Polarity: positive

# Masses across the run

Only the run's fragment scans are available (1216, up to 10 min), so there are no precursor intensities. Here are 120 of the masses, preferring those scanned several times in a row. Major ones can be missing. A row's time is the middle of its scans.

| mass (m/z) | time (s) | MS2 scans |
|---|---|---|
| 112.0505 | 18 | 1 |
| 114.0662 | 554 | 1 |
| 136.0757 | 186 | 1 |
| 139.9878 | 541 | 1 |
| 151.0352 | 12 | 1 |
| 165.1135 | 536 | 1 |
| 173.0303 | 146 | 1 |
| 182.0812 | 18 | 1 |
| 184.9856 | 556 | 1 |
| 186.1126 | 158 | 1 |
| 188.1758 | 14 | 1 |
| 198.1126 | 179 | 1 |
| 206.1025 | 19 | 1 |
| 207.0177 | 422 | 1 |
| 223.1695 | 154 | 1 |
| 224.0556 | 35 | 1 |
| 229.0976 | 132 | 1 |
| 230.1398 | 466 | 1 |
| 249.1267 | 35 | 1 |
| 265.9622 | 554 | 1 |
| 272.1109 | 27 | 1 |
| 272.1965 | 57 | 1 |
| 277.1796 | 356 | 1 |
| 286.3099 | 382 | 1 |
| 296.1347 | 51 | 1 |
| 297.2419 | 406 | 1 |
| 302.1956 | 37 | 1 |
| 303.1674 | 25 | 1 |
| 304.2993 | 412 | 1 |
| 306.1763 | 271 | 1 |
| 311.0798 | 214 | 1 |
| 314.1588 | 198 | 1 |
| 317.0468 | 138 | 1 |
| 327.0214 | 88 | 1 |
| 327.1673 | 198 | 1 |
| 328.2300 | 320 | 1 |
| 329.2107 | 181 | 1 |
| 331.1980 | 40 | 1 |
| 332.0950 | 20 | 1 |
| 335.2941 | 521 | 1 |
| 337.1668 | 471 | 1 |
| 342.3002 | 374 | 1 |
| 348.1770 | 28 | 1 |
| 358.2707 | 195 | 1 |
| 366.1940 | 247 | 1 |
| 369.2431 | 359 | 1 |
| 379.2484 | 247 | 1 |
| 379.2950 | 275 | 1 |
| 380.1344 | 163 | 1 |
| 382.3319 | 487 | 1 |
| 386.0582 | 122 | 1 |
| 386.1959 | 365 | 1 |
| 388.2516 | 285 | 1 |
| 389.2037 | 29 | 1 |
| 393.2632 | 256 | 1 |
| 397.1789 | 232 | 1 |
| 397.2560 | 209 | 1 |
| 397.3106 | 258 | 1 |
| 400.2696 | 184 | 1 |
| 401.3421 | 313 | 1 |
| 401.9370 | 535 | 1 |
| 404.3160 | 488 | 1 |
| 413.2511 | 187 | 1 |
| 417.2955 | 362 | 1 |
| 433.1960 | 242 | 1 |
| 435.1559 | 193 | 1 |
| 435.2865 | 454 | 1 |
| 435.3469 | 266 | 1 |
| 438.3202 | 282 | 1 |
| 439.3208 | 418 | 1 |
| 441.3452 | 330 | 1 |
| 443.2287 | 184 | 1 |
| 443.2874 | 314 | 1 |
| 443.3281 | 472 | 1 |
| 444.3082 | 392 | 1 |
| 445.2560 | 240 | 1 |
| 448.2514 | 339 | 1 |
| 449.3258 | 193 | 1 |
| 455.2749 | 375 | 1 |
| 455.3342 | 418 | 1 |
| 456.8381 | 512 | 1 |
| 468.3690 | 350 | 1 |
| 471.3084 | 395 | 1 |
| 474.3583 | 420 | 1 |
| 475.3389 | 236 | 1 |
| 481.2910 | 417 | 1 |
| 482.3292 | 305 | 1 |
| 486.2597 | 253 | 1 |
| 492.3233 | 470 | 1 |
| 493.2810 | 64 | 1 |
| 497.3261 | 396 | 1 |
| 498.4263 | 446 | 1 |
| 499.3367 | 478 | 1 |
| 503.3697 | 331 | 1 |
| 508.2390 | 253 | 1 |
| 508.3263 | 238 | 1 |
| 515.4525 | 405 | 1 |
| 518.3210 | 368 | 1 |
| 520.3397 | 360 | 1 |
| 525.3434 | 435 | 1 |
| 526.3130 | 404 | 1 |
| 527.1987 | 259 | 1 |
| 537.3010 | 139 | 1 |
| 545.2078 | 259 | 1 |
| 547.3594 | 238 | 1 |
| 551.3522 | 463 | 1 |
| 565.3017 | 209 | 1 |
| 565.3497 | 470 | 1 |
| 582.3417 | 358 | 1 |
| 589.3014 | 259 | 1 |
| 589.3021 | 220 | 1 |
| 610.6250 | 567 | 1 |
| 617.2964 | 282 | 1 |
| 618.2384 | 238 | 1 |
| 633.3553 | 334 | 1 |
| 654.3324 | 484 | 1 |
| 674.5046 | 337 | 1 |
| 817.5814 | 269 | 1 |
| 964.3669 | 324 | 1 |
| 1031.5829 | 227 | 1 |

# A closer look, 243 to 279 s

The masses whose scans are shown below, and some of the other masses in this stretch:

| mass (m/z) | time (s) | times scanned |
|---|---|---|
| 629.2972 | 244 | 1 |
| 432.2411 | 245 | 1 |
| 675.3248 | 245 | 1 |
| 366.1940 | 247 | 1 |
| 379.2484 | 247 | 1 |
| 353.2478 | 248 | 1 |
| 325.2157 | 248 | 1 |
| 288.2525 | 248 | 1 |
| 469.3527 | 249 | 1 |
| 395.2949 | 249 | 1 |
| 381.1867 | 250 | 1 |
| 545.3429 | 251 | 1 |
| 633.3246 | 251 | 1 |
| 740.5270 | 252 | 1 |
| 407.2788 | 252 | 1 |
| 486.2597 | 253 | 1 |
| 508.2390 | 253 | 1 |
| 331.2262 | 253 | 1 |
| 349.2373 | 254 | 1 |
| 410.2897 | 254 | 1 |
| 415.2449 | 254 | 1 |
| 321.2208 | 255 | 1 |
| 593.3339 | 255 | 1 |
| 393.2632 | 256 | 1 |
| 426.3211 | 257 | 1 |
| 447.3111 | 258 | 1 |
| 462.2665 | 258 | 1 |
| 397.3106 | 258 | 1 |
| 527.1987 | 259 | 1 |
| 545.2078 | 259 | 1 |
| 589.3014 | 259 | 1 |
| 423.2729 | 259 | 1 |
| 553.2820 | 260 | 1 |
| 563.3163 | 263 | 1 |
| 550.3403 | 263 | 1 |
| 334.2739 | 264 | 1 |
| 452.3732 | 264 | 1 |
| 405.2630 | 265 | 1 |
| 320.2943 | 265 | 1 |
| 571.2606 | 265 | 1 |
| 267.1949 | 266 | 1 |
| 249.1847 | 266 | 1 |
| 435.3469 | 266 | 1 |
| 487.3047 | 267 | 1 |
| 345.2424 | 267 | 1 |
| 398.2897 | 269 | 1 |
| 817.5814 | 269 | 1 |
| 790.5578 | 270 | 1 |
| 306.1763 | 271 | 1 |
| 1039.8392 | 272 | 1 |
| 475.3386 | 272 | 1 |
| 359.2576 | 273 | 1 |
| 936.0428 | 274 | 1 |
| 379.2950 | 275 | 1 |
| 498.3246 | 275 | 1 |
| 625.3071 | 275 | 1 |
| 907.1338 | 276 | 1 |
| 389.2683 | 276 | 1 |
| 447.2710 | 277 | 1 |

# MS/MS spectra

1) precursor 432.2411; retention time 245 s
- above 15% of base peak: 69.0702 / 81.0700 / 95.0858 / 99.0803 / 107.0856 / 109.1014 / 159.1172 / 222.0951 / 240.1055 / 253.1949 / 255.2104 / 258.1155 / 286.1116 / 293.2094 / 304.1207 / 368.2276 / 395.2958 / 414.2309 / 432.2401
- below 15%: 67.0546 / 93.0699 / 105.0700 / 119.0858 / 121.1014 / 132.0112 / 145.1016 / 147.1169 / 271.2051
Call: Tentative composition C21H38NO6S+. (p = 0.50).
Peaks:
  m/z 67.0546 C5H7+
  m/z 69.0702 C5H9+
  m/z 81.0700 C6H9+
  m/z 93.0699 C7H9+
  m/z 95.0858 C7H11+
  m/z 99.0803 C6H11O+
  m/z 105.0700 C8H9+
  m/z 107.0856 C8H11+
  m/z 109.1014 C8H13+
  m/z 119.0858 C9H11+
  m/z 121.1014 C9H13+
  m/z 132.0112 C4H6NO2S+
  m/z 145.1016 C11H13+
  m/z 147.1169 C11H15+
  m/z 159.1172 C12H15+
  m/z 222.0951 C12H16NOS+
  m/z 240.1055 C12H18NO2S+ (C9H20O4 lost)
  m/z 253.1949 C19H25+
  m/z 255.2104 C19H27+
  m/z 258.1155 C12H20NO3S+ (C9H18O3 lost)
  m/z 271.2051 C19H27O+
  m/z 286.1116 C13H20NO4S+ (C8H18O2 lost)
  m/z 304.1207 C13H22NO5S+ (C8H16O lost)
  m/z 414.2309 C21H36NO5S+ (H2O lost)
  m/z 432.2401 precursor

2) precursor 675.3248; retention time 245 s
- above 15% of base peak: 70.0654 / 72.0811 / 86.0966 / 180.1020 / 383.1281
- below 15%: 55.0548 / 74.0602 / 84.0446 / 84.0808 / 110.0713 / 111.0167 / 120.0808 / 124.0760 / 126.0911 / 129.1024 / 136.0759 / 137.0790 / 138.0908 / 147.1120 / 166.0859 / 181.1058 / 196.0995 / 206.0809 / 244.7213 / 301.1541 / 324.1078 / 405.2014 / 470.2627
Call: Fragments with one fitting formula: 129.1024 C6H13N2O+, 124.0760 C7H10NO+, 120.0808 C8H10N+, 86.0966 C5H12N+, 84.0808 C5H10N+, 84.0446 C4H6NO+, 72.0811 C4H10N+, 70.0654 C4H8N+. Formula: undetermined. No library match.

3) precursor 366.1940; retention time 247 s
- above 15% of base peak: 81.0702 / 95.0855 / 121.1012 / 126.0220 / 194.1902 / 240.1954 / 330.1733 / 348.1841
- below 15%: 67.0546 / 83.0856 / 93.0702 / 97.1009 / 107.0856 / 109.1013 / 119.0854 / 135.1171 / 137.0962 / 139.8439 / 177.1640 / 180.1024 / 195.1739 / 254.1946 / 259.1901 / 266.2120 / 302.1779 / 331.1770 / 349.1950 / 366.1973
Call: C16H32NO6S+; most likely C16H31NO6S as [M+H]+. No structure assigned. (p = 1.00). Likely class: Fatty Acyls.
Peaks:
  m/z 81.0702 C6H9+
  m/z 83.0856 C6H11+
  m/z 95.0855 C7H11+
  m/z 107.0856 C8H11+
  m/z 109.1013 C8H13+
  m/z 119.0854 C9H11+
  m/z 121.1012 C9H13+
  m/z 126.0220 C2H8NO3S+
  m/z 135.1171 C10H15+
  m/z 177.1640 C13H21+
  m/z 180.1024 C10H14NO2+
  m/z 194.1902 C13H24N+ (C3H8O6S lost)
  m/z 195.1739 C13H23O+ (C3H9NO5S lost)
  m/z 240.1954 C14H26NO2+ (C2H6O4S lost)
  m/z 259.1901 C14H27O4+ (C2H5NO2S lost)
  m/z 266.2120 C16H28NO2+
  m/z 302.1779 C15H28NO3S+ (CH2O2 + H2O lost)
  m/z 330.1733 C16H28NO4S+ (2 H2O lost)
  m/z 348.1841 C16H30NO5S+ (H2O lost)
  m/z 366.1973 precursor
Structure candidates for C16H31NO6S [M+H]+, most likely first:
  O=C(O)CCCCCCCCCCCCC(=O)NCCS(=O)(=O)O (in silico): 0.18
  something else: 0.82

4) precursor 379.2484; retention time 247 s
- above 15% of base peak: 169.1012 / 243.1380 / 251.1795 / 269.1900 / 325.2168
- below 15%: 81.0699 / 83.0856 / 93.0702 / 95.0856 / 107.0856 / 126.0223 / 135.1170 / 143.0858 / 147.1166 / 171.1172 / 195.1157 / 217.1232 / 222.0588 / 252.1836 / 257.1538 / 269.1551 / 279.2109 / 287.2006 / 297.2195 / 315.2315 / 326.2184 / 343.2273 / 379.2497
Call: Ion formula C22H35O5+; adduct and structure open. (p = 0.99). Likely class: Steroids and steroid derivatives.
Peaks:
  m/z 81.0699 C6H9+
  m/z 95.0856 C7H11+
  m/z 143.0858 C11H11+
  m/z 169.1012 C13H13+
  m/z 217.1232 C14H17O2+ (C8H18O3 lost)
  m/z 251.1795 C19H23+
  m/z 269.1900 C19H25O+
  m/z 279.2109 C21H27+
  m/z 287.2006 C19H27O2+ (C3H8O3 lost)
  m/z 325.2168 C22H29O2+ (3 H2O lost)
  m/z 343.2273 C22H31O3+ (2 H2O lost)
  m/z 379.2497 precursor

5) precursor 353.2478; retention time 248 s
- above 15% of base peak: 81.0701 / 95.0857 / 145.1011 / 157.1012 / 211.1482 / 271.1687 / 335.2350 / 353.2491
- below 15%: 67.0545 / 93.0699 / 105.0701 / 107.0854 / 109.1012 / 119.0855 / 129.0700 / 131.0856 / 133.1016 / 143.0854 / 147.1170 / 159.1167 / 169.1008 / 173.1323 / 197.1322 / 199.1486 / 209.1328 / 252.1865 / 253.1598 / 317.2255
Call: Ion formula C24H33O2+; adduct and structure open. (p = 0.99). Likely class: Steroids and steroid derivatives. May be an in-source fragment.
Peaks:
  m/z 67.0545 C5H7+
  m/z 81.0701 C6H9+
  m/z 93.0699 C7H9+
  m/z 95.0857 C7H11+
  m/z 105.0701 C8H9+
  m/z 107.0854 C8H11+
  m/z 109.1012 C8H13+
  m/z 119.0855 C9H11+
  m/z 129.0700 C10H9+
  m/z 131.0856 C10H11+
  m/z 133.1016 C10H13+
  m/z 143.0854 C11H11+
  m/z 145.1011 C11H13+
  m/z 147.1170 C11H15+
  m/z 157.1012 C12H13+ (C12H20O2 lost)
  m/z 159.1167 C12H15+ (C12H18O2 lost)
  m/z 169.1008 C13H13+ (C11H20O2 lost)
  m/z 173.1323 C13H17+ (C11H16O2 lost)
  m/z 197.1322 C15H17+ (C9H16O2 lost)
  m/z 199.1486 C15H19+ (C9H14O2 lost)
  m/z 209.1328 C16H17+ (C8H16O2 lost)
  m/z 211.1482 C16H19+ (C8H14O2 lost)
  m/z 252.1865 C19H24+•
  m/z 253.1598 C18H21O+ (C6H12O lost)
  m/z 271.1687 C18H23O2+ (C6H10 lost)
  m/z 317.2255 C24H29+ (2 H2O lost)
  m/z 353.2491 precursor

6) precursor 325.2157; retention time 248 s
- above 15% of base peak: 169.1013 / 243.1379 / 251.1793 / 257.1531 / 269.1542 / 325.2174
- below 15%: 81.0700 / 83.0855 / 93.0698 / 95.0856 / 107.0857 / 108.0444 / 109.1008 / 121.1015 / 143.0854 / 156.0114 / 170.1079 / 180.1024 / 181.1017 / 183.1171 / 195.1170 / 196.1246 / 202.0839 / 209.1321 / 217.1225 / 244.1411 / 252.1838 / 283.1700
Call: C22H29O2+; most likely C22H32O4 as [M+H-2H2O]+. No structure assigned. (p = 0.74).
Peaks:
  m/z 81.0700 C6H9+
  m/z 83.0855 C6H11+
  m/z 95.0856 C7H11+
  m/z 169.1013 C13H13+ (C9H16O2 lost)
  m/z 181.1017 C14H13+ (C8H16O2 lost)
  m/z 183.1171 C14H15+ (C8H14O2 lost)
  m/z 195.1170 C15H15+ (C7H14O2 lost)
  m/z 217.1225 C14H17O2+ (C8H12 lost)
  m/z 243.1379 C16H19O2+ (C6H10 lost)
  m/z 251.1793 C19H23+ (C3H6O2 lost)
  m/z 257.1531 C17H21O2+ (C5H8 lost)
  m/z 269.1542 C18H21O2+ (C4H8 lost)
  m/z 283.1700 C19H23O2+ (C3H6 lost)
  m/z 325.2174 precursor
Structure candidates for C22H32O4 [M+H-2H2O]+, most likely first:
  CCOC(=O)C1(C)CCCC2(C)c3ccc(C(C)(C)O)cc3C(O)CC12 (in silico): 0.13
  something else: 0.87

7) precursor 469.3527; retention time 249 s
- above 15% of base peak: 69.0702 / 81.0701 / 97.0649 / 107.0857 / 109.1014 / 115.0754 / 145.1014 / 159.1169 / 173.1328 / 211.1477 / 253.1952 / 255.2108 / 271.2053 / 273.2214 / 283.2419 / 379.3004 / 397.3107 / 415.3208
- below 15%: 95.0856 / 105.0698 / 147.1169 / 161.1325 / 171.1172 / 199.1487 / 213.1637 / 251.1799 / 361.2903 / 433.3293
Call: C27H49O6+; most likely C27H48O6 as [M+H]+. No structure assigned. (p = 0.97). Likely class: Steroids and steroid derivatives.
Peaks:
  m/z 69.0702 C5H9+
  m/z 81.0701 C6H9+
  m/z 95.0856 C7H11+
  m/z 97.0649 C6H9O+
  m/z 105.0698 C8H9+
  m/z 107.0857 C8H11+
  m/z 109.1014 C8H13+
  m/z 115.0754 C6H11O2+
  m/z 145.1014 C11H13+
  m/z 147.1169 C11H15+
  m/z 159.1169 C12H15+
  m/z 161.1325 C12H17+
  m/z 171.1172 C13H15+
  m/z 173.1328 C13H17+
  m/z 199.1487 C15H19+
  m/z 211.1477 C16H19+
  m/z 213.1637 C16H21+
  m/z 251.1799 C19H23+
  m/z 253.1952 C19H25+
  m/z 255.2108 C19H27+
  m/z 379.3004 C27H39O+
  m/z 397.3107 C27H41O2+
  m/z 415.3208 C27H43O3+ (3 H2O lost)

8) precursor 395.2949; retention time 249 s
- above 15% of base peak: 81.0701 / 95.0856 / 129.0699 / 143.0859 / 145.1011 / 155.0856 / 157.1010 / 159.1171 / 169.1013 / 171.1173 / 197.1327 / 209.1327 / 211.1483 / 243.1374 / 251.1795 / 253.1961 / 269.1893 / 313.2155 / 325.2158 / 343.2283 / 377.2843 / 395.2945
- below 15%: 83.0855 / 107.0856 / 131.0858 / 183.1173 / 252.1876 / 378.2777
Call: Ion formula C27H39O2+; adduct and structure open. (p = 1.00).
Peaks:
  m/z 81.0701 C6H9+
  m/z 83.0855 C6H11+
  m/z 95.0856 C7H11+
  m/z 107.0856 C8H11+
  m/z 129.0699 C10H9+
  m/z 131.0858 C10H11+
  m/z 143.0859 C11H11+
  m/z 145.1011 C11H13+
  m/z 155.0856 C12H11+
  m/z 157.1010 C12H13+
  m/z 159.1171 C12H15+
  m/z 169.1013 C13H13+
  m/z 171.1173 C13H15+
  m/z 183.1173 C14H15+
  m/z 197.1327 C15H17+ (C12H22O2 lost)
  m/z 209.1327 C16H17+ (C11H22O2 lost)
  m/z 211.1483 C16H19+ (C11H20O2 lost)
  m/z 243.1374 C16H19O2+ (C11H20 lost)
  m/z 251.1795 C19H23+ (C8H16O2 lost)
  m/z 252.1876 C19H24+•
  m/z 253.1961 C19H25+ (C8H14O2 lost)
  m/z 269.1893 C19H25O+ (C8H14O lost)
  m/z 313.2155 C21H29O2+ (C6H10 lost)
  m/z 325.2158 C22H29O2+ (C5H10 lost)
  m/z 377.2843 C27H37O+ (H2O lost)
  m/z 395.2945 precursor
Structure candidates, most likely first:
  Calcipotriol, C=C1C(=CC=C2CCCC3(C)C2CCC3C(C)C=CC(O)C2CC2)CC(O)CC1O as [M+H-H2O]+: 0.07
  CC1CCC2(OC1)OC1CC3C4CC=C5CC(O)CCC5(C)C4CC(O)C3(C)C1C2C as [M+H-2H2O]+: 0.06
  C=C1C(=CC=C2CCCC3(C)C2CCC3C(C)C=CCC(C)(O)CO)CC(O)CC1O as [M+H-2H2O]+: 0.04
  something else: 0.83

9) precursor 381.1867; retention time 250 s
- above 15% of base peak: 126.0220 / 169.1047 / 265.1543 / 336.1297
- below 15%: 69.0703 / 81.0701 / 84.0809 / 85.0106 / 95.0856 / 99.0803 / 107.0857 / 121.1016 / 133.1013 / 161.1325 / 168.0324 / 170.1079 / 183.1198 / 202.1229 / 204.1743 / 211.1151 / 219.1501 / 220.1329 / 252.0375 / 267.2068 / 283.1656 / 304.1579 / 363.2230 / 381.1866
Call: Neutral losses: C2H7N to 336.1297. Fragments with one fitting formula: 95.0856 C7H11+, 84.0809 C5H10N+, 81.0701 C6H9+. Formula: undetermined. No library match.

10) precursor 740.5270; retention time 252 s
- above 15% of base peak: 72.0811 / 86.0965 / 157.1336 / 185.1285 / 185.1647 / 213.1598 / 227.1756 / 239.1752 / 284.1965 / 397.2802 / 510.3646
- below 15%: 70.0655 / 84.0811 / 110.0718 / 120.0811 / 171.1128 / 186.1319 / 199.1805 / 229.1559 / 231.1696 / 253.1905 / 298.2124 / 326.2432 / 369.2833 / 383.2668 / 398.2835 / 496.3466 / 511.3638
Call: C37H70N7O8+; most likely C37H69N7O8 as [M+H]+. No structure assigned. (p = 0.99). Likely class: Carboxylic acids and derivatives.
Peaks:
  m/z 70.0655 C4H8N+
  m/z 72.0811 C4H10N+
  m/z 84.0811 C5H10N+
  m/z 86.0965 C5H12N+
  m/z 110.0718 C5H8N3+
  m/z 157.1336 C8H17N2O+
  m/z 185.1285 C9H17N2O2+
  m/z 185.1647 C10H21N2O+
  m/z 199.1805 C11H23N2O+
  m/z 213.1598 C11H21N2O2+
  m/z 227.1756 C12H23N2O2+
  m/z 239.1752 C13H23N2O2+
  m/z 253.1905 C14H25N2O2+
  m/z 284.1965 C14H26N3O3+
  m/z 298.2124 C15H28N3O3+
  m/z 326.2432 C17H32N3O3+
  m/z 369.2833 C14H37N6O5+
  m/z 496.3466 C20H46N7O7+
  m/z 510.3646 C26H48N5O5+
  m/z 511.3638 C29H51O7+

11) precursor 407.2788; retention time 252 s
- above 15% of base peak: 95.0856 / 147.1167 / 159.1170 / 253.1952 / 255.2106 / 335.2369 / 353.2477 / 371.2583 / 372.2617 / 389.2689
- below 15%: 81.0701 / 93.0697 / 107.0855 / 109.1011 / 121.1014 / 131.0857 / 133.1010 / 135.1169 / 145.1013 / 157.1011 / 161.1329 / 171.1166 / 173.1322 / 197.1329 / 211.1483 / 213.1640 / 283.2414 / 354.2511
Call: C24H39O5+; most likely C24H38O5 as [M+H]+. No structure assigned. (p = 0.78). Likely class: Steroids and steroid derivatives.
Peaks:
  m/z 81.0701 C6H9+
  m/z 93.0697 C7H9+
  m/z 95.0856 C7H11+
  m/z 107.0855 C8H11+
  m/z 109.1011 C8H13+
  m/z 121.1014 C9H13+
  m/z 131.0857 C10H11+
  m/z 133.1010 C10H13+
  m/z 135.1169 C10H15+
  m/z 145.1013 C11H13+
  m/z 147.1167 C11H15+
  m/z 157.1011 C12H13+
  m/z 159.1170 C12H15+
  m/z 161.1329 C12H17+
  m/z 171.1166 C13H15+
  m/z 173.1322 C13H17+
  m/z 197.1329 C15H17+
  m/z 211.1483 C16H19+
  m/z 213.1640 C16H21+ (C8H18O5 lost)
  m/z 255.2106 C19H27+ (C5H12O5 lost)
  m/z 283.2414 C21H31+ (C3H8O5 lost)
  m/z 335.2369 C24H31O+
  m/z 353.2477 C24H33O2+ (3 H2O lost)
  m/z 371.2583 C24H35O3+ (2 H2O lost)
  m/z 389.2689 C24H37O4+ (H2O lost)

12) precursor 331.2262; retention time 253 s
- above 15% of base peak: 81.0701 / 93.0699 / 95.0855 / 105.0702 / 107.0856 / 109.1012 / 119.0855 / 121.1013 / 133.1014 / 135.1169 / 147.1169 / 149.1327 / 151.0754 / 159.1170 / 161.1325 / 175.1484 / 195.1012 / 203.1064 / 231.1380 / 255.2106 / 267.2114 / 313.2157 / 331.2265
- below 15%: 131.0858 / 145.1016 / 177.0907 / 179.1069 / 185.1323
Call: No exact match. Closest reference: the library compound, CC(CC(=O)O)C1CCC2C3CC(O)C4CC(O)CCC4(C)C3CCC12C ([M+H-H2O]+ 361.2737), shifted by -30.0470 (-C2H6). Ion formula C21H31O3+. The link is tentative.
Peaks:
  m/z 95.0855 C7H11+
  m/z 105.0702 C8H9+
  m/z 107.0856 C8H11+
  m/z 109.1012 C8H13+
  m/z 119.0855 C9H11+
  m/z 121.1013 C9H13+
  m/z 131.0858 C10H11+
  m/z 133.1014 C10H13+ (C11H18O3 lost)
  m/z 135.1169 C10H15+ (C11H16O3 lost)
  m/z 145.1016 C11H13+ (C10H18O3 lost)
  m/z 147.1169 C11H15+ (C10H16O3 lost)
  m/z 149.1327 C11H17+ (C10H14O3 lost)
  m/z 151.0754 C9H11O2+ (C12H20O lost)
  m/z 159.1170 C12H15+ (C9H16O3 lost)
  m/z 161.1325 C12H17+ (C9H14O3 lost)
  m/z 175.1484 C13H19+ (C8H12O3 lost)
  m/z 177.0907 C11H13O2+ (C10H18O lost)
  m/z 179.1069 C11H15O2+ (C10H16O lost)
  m/z 185.1323 C14H17+ (C7H14O3 lost)
  m/z 203.1064 C13H15O2+ (C8H16O lost)
  m/z 231.1380 C15H19O2+ (C6H12O lost)
  m/z 313.2157 C21H29O2+ (H2O lost)
  m/z 331.2265 precursor

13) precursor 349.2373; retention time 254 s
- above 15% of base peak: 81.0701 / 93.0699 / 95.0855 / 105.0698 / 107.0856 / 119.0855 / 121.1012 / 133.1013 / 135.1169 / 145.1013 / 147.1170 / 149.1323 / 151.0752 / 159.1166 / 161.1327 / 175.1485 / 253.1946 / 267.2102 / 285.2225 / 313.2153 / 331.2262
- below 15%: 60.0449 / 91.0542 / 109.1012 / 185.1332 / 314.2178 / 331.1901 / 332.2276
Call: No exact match. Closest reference: cholic acid, CC(CCC(=O)O)C1CCC2C3C(O)CC4CC(O)CCC4(C)C3CC(O)C12C ([M+H-H2O]+ 391.2843), shifted by -42.0470 (-C3H6). That gives C21H33O4+. The link is tentative.
Peaks:
  m/z 81.0701 C6H9+
  m/z 91.0542 C7H7+
  m/z 93.0699 C7H9+
  m/z 95.0855 C7H11+
  m/z 105.0698 C8H9+
  m/z 107.0856 C8H11+
  m/z 109.1012 C8H13+
  m/z 119.0855 C9H11+
  m/z 121.1012 C9H13+
  m/z 133.1013 C10H13+
  m/z 135.1169 C10H15+
  m/z 145.1013 C11H13+
  m/z 147.1170 C11H15+
  m/z 149.1323 C11H17+
  m/z 151.0752 C9H11O2+ (C12H22O2 lost)
  m/z 159.1166 C12H15+ (C9H18O4 lost)
  m/z 161.1327 C12H17+ (C9H16O4 lost)
  m/z 175.1485 C13H19+ (C8H14O4 lost)
  m/z 185.1332 C14H17+ (C7H16O4 lost)
  m/z 267.2102 C20H27+
  m/z 313.2153 C21H29O2+ (2 H2O lost)
  m/z 331.2262 C21H31O3+ (H2O lost)

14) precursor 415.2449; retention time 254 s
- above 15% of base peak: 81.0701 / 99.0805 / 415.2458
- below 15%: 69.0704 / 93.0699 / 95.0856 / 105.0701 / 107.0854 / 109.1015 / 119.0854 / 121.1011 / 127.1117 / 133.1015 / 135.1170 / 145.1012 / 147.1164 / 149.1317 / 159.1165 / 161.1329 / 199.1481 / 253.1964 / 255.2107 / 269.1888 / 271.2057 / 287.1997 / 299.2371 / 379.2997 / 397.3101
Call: Tentative composition C23H36NaO5+. (p = 0.67).
Peaks:
  m/z 69.0704 C5H9+
  m/z 81.0701 C6H9+
  m/z 93.0699 C7H9+
  m/z 95.0856 C7H11+
  m/z 99.0805 C6H11O+
  m/z 105.0701 C8H9+
  m/z 107.0854 C8H11+
  m/z 109.1015 C8H13+
  m/z 119.0854 C9H11+
  m/z 121.1011 C9H13+
  m/z 127.1117 C8H15O+
  m/z 133.1015 C10H13+
  m/z 135.1170 C10H15+
  m/z 145.1012 C11H13+
  m/z 147.1164 C11H15+
  m/z 149.1317 C11H17+
  m/z 159.1165 C12H15+
  m/z 161.1329 C12H17+
  m/z 199.1481 C15H19+
  m/z 253.1964 C19H25+
  m/z 255.2107 C19H27+ (C4H9NaO5 lost)
  m/z 269.1888 C17H26NaO+ (C6H10O4 lost)
  m/z 271.2057 C19H27O+ (C4H9NaO4 lost)
  m/z 299.2371 C21H31O+ (C2H5NaO4 lost)
  m/z 415.2458 precursor

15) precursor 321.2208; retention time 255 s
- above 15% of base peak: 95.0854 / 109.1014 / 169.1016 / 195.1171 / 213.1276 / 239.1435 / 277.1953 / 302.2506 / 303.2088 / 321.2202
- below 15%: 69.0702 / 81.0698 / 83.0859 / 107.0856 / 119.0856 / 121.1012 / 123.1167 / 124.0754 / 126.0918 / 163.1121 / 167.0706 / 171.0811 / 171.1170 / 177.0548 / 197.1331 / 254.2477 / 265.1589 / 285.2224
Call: Tentative composition C23H29O+. (p = 0.75).
Peaks:
  m/z 69.0702 C5H9+
  m/z 81.0698 C6H9+
  m/z 83.0859 C6H11+
  m/z 95.0854 C7H11+
  m/z 107.0856 C8H11+
  m/z 109.1014 C8H13+
  m/z 119.0856 C9H11+
  m/z 121.1012 C9H13+
  m/z 123.1167 C9H15+ (C14H14O lost)
  m/z 163.1121 C11H15O+ (C12H14 lost)
  m/z 169.1016 C13H13+ (C10H16O lost)
  m/z 171.0811 C12H11O+ (C11H18 lost)
  m/z 171.1170 C13H15+ (C10H14O lost)
  m/z 195.1171 C15H15+ (C8H14O lost)
  m/z 197.1331 C15H17+ (C8H12O lost)
  m/z 213.1276 C15H17O+ (C8H12 lost)
  m/z 239.1435 C17H19O+ (C6H10 lost)
  m/z 265.1589 C19H21O+ (C4H8 lost)
  m/z 277.1953 C21H25+ (C2H4O lost)
  m/z 321.2202 precursor
Structure candidates for C23H28O [M+H]+, most likely first:
  CC1=CC2=CCC3=C(CCC45C(=O)CCC4(C)CC=C35)C2(C)CC1: 0.10
  something else: 0.90

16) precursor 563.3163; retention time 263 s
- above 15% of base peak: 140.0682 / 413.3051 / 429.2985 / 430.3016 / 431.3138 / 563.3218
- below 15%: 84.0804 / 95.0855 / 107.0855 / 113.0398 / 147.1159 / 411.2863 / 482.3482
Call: Fragments with one fitting formula: 107.0855 C8H11+, 95.0855 C7H11+, 84.0804 C5H10N+. Formula: undetermined. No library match.

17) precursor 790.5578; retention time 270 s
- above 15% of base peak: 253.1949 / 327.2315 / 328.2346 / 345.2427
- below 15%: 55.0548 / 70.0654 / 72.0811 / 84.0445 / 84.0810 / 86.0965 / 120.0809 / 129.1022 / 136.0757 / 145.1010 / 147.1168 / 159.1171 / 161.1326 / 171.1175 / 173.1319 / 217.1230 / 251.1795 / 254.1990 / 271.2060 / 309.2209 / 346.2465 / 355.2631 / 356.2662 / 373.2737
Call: Fragments with one fitting formula: 159.1171 C12H15+, 147.1168 C11H15+, 145.1010 C11H13+, 86.0965 C5H12N+, 72.0811 C4H10N+, 70.0654 C4H8N+. Formula: undetermined. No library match.

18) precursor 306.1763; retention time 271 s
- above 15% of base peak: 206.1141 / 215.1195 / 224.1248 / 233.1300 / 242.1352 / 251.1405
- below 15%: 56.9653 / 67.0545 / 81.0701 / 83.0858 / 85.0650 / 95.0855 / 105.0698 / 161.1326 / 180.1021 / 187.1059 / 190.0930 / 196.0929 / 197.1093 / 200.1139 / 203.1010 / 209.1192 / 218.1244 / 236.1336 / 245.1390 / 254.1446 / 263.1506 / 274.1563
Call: Fragments with one fitting formula: 95.0855 C7H11+, 81.0701 C6H9+. Formula: undetermined. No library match.

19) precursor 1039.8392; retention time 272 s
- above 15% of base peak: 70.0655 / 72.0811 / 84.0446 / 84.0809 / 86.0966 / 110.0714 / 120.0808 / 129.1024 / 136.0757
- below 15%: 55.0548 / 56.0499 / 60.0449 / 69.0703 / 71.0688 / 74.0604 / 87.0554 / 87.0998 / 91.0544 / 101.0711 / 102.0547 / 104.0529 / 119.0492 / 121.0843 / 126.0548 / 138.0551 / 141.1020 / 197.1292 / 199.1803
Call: Fragments with one fitting formula: 136.0757 C8H10NO+, 129.1024 C6H13N2O+, 120.0808 C8H10N+, 110.0714 C5H8N3+, 101.0711 C4H9N2O+, 91.0544 C7H7+, 86.0966 C5H12N+, 84.0809 C5H10N+, 84.0446 C4H6NO+, 74.0604 C3H8NO+, 72.0811 C4H10N+, 70.0655 C4H8N+, 56.0499 C3H6N+, 55.0548 C4H7+. Formula: undetermined. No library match.

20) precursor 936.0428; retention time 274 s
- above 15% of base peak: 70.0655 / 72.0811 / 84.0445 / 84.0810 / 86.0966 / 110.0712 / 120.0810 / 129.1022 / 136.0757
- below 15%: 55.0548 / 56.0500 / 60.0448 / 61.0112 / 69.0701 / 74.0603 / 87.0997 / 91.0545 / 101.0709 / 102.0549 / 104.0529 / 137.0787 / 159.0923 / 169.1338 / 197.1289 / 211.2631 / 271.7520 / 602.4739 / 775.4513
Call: Fragments with one fitting formula: 136.0757 C8H10NO+, 129.1022 C6H13N2O+, 120.0810 C8H10N+, 110.0712 C5H8N3+, 102.0549 C4H8NO2+, 101.0709 C4H9N2O+, 86.0966 C5H12N+, 84.0810 C5H10N+, 84.0445 C4H6NO+, 74.0603 C3H8NO+, 72.0811 C4H10N+, 70.0655 C4H8N+, 56.0500 C3H6N+. Formula: undetermined. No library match.

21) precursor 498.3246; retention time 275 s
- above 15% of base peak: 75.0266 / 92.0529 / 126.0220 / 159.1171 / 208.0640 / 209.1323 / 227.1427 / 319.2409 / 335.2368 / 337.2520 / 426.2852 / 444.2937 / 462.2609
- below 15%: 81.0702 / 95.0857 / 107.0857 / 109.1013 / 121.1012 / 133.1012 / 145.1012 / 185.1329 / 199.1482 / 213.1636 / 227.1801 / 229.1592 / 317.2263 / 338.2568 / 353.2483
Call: C27H48NO5S+; most likely C27H47NO5S as [M+H]+. No structure assigned. (p = 0.75). Likely class: Steroids and steroid derivatives.
Peaks:
  m/z 75.0266 C3H7S+
  m/z 81.0702 C6H9+
  m/z 92.0529 C3H10NS+
  m/z 95.0857 C7H11+
  m/z 107.0857 C8H11+
  m/z 109.1013 C8H13+
  m/z 121.1012 C9H13+
  m/z 126.0220 C2H8NO3S+
  m/z 133.1012 C10H13+
  m/z 145.1012 C11H13+
  m/z 159.1171 C12H15+
  m/z 185.1329 C14H17+
  m/z 199.1482 C15H19+
  m/z 208.0640 C7H14NO4S+
  m/z 209.1323 C16H17+
  m/z 213.1636 C16H21+
  m/z 227.1427 C16H19O+
  m/z 227.1801 C17H23+
  m/z 229.1592 C16H21O+
  m/z 317.2263 C24H29+
  m/z 319.2409 C24H31+
  m/z 335.2368 C24H31O+
  m/z 337.2520 C24H33O+
  m/z 353.2483 C24H33O2+
  m/z 444.2937 C27H42NO2S+ (3 H2O lost)
Structure candidates for C27H47NO5S [M+H]+, most likely first:
  CSCCNC(=O)CCC(CO)C1CCC2C3C(O)CC4CC(O)CCC4(C)C3CC(O)C12C (in silico): 0.13
  CC(CCC(=O)NCCS(C)=O)C1CCC2C3C(O)CC4CC(O)CCC4(C)C3CC(O)C12C: 0.04
  something else: 0.83

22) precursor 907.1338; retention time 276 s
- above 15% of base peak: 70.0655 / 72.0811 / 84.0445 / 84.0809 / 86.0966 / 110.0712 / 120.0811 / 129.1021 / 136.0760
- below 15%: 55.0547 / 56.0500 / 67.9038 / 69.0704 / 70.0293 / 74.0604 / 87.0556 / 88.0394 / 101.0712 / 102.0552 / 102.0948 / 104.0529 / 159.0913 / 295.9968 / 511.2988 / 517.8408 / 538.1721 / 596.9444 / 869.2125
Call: Fragments with one fitting formula: 136.0760 C8H10NO+, 120.0811 C8H10N+, 110.0712 C5H8N3+, 102.0552 C4H8NO2+, 86.0966 C5H12N+, 84.0809 C5H10N+, 84.0445 C4H6NO+, 74.0604 C3H8NO+, 72.0811 C4H10N+, 70.0655 C4H8N+, 69.0704 C5H9+, 56.0500 C3H6N+, 55.0547 C4H7+. Formula: undetermined. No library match.

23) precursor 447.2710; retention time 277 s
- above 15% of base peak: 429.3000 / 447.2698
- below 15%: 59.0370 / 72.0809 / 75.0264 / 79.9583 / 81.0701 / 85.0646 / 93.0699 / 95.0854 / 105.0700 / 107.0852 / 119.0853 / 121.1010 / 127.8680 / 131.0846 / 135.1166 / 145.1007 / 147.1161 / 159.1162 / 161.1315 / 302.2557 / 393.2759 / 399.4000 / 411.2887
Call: C24H40NaO6+; most likely C24H40O6 as [M+Na]+. No structure assigned.

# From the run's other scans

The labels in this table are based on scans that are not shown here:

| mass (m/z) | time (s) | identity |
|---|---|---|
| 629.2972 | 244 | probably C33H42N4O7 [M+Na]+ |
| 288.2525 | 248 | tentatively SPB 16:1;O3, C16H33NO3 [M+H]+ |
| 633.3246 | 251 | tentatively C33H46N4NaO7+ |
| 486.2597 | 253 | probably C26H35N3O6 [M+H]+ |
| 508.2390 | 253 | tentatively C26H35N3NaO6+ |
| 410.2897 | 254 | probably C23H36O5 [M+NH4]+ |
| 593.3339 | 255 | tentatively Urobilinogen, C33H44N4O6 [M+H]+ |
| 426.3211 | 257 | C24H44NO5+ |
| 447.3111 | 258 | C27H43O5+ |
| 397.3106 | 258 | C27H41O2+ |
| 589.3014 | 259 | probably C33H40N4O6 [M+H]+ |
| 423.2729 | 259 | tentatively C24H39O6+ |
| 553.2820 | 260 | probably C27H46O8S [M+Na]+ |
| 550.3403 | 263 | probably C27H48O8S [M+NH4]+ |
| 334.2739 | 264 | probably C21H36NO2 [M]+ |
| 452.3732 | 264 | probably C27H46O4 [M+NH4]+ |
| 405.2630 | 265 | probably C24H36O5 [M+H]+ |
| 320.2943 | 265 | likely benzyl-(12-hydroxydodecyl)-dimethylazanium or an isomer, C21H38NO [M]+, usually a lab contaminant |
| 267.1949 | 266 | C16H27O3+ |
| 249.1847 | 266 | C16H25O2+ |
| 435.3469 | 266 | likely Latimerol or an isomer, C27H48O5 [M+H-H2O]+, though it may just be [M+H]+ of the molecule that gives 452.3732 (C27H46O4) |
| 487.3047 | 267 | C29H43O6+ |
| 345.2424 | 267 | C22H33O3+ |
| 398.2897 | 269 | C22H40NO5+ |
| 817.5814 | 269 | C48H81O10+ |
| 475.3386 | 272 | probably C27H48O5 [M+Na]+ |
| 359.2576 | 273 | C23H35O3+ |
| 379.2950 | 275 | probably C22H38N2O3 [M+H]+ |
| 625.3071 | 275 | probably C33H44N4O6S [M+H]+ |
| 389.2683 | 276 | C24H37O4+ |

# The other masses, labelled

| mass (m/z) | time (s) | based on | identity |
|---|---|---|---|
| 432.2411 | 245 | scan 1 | tentatively C21H38NO6S+ |
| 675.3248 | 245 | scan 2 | no label |
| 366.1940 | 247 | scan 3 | probably C16H31NO6S [M+H]+ |
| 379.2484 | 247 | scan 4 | C22H35O5+ |
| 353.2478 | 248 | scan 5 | C24H33O2+ |
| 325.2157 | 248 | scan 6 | probably C22H32O4 [M+H-2H2O]+ |
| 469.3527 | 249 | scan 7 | probably C27H48O6 [M+H]+ |
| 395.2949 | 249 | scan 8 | C27H39O2+ |
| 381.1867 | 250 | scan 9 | no label |
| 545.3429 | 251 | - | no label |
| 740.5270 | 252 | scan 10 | probably C37H69N7O8 [M+H]+ |
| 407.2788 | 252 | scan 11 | probably C24H38O5 [M+H]+ |
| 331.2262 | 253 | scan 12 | C21H31O3+ |
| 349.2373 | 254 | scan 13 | C21H33O4+ |
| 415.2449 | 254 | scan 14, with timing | probably [M+Na]+ of the molecule that gives 410.2897 (C23H36O5) |
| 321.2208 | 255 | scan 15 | tentatively C23H29O+ |
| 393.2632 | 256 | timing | probably [M+H]+ of the molecule that gives 410.2897 (C23H36O5) |
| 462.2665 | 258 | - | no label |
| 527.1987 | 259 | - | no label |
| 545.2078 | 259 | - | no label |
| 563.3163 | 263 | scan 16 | no label |
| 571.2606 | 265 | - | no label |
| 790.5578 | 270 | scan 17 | no label |
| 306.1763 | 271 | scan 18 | no label |
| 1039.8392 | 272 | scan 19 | no label |
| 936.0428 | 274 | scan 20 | no label |
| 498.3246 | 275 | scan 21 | probably C27H47NO5S [M+H]+ |
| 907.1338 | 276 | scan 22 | no label |
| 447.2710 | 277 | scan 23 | probably C24H40O6 [M+Na]+ |

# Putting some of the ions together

- At 254 s, 3 masses probably come from one molecule, C23H36O5: 410.2897 [M+NH4]+, 393.2632 [M+H]+ and 415.2449 [M+Na]+.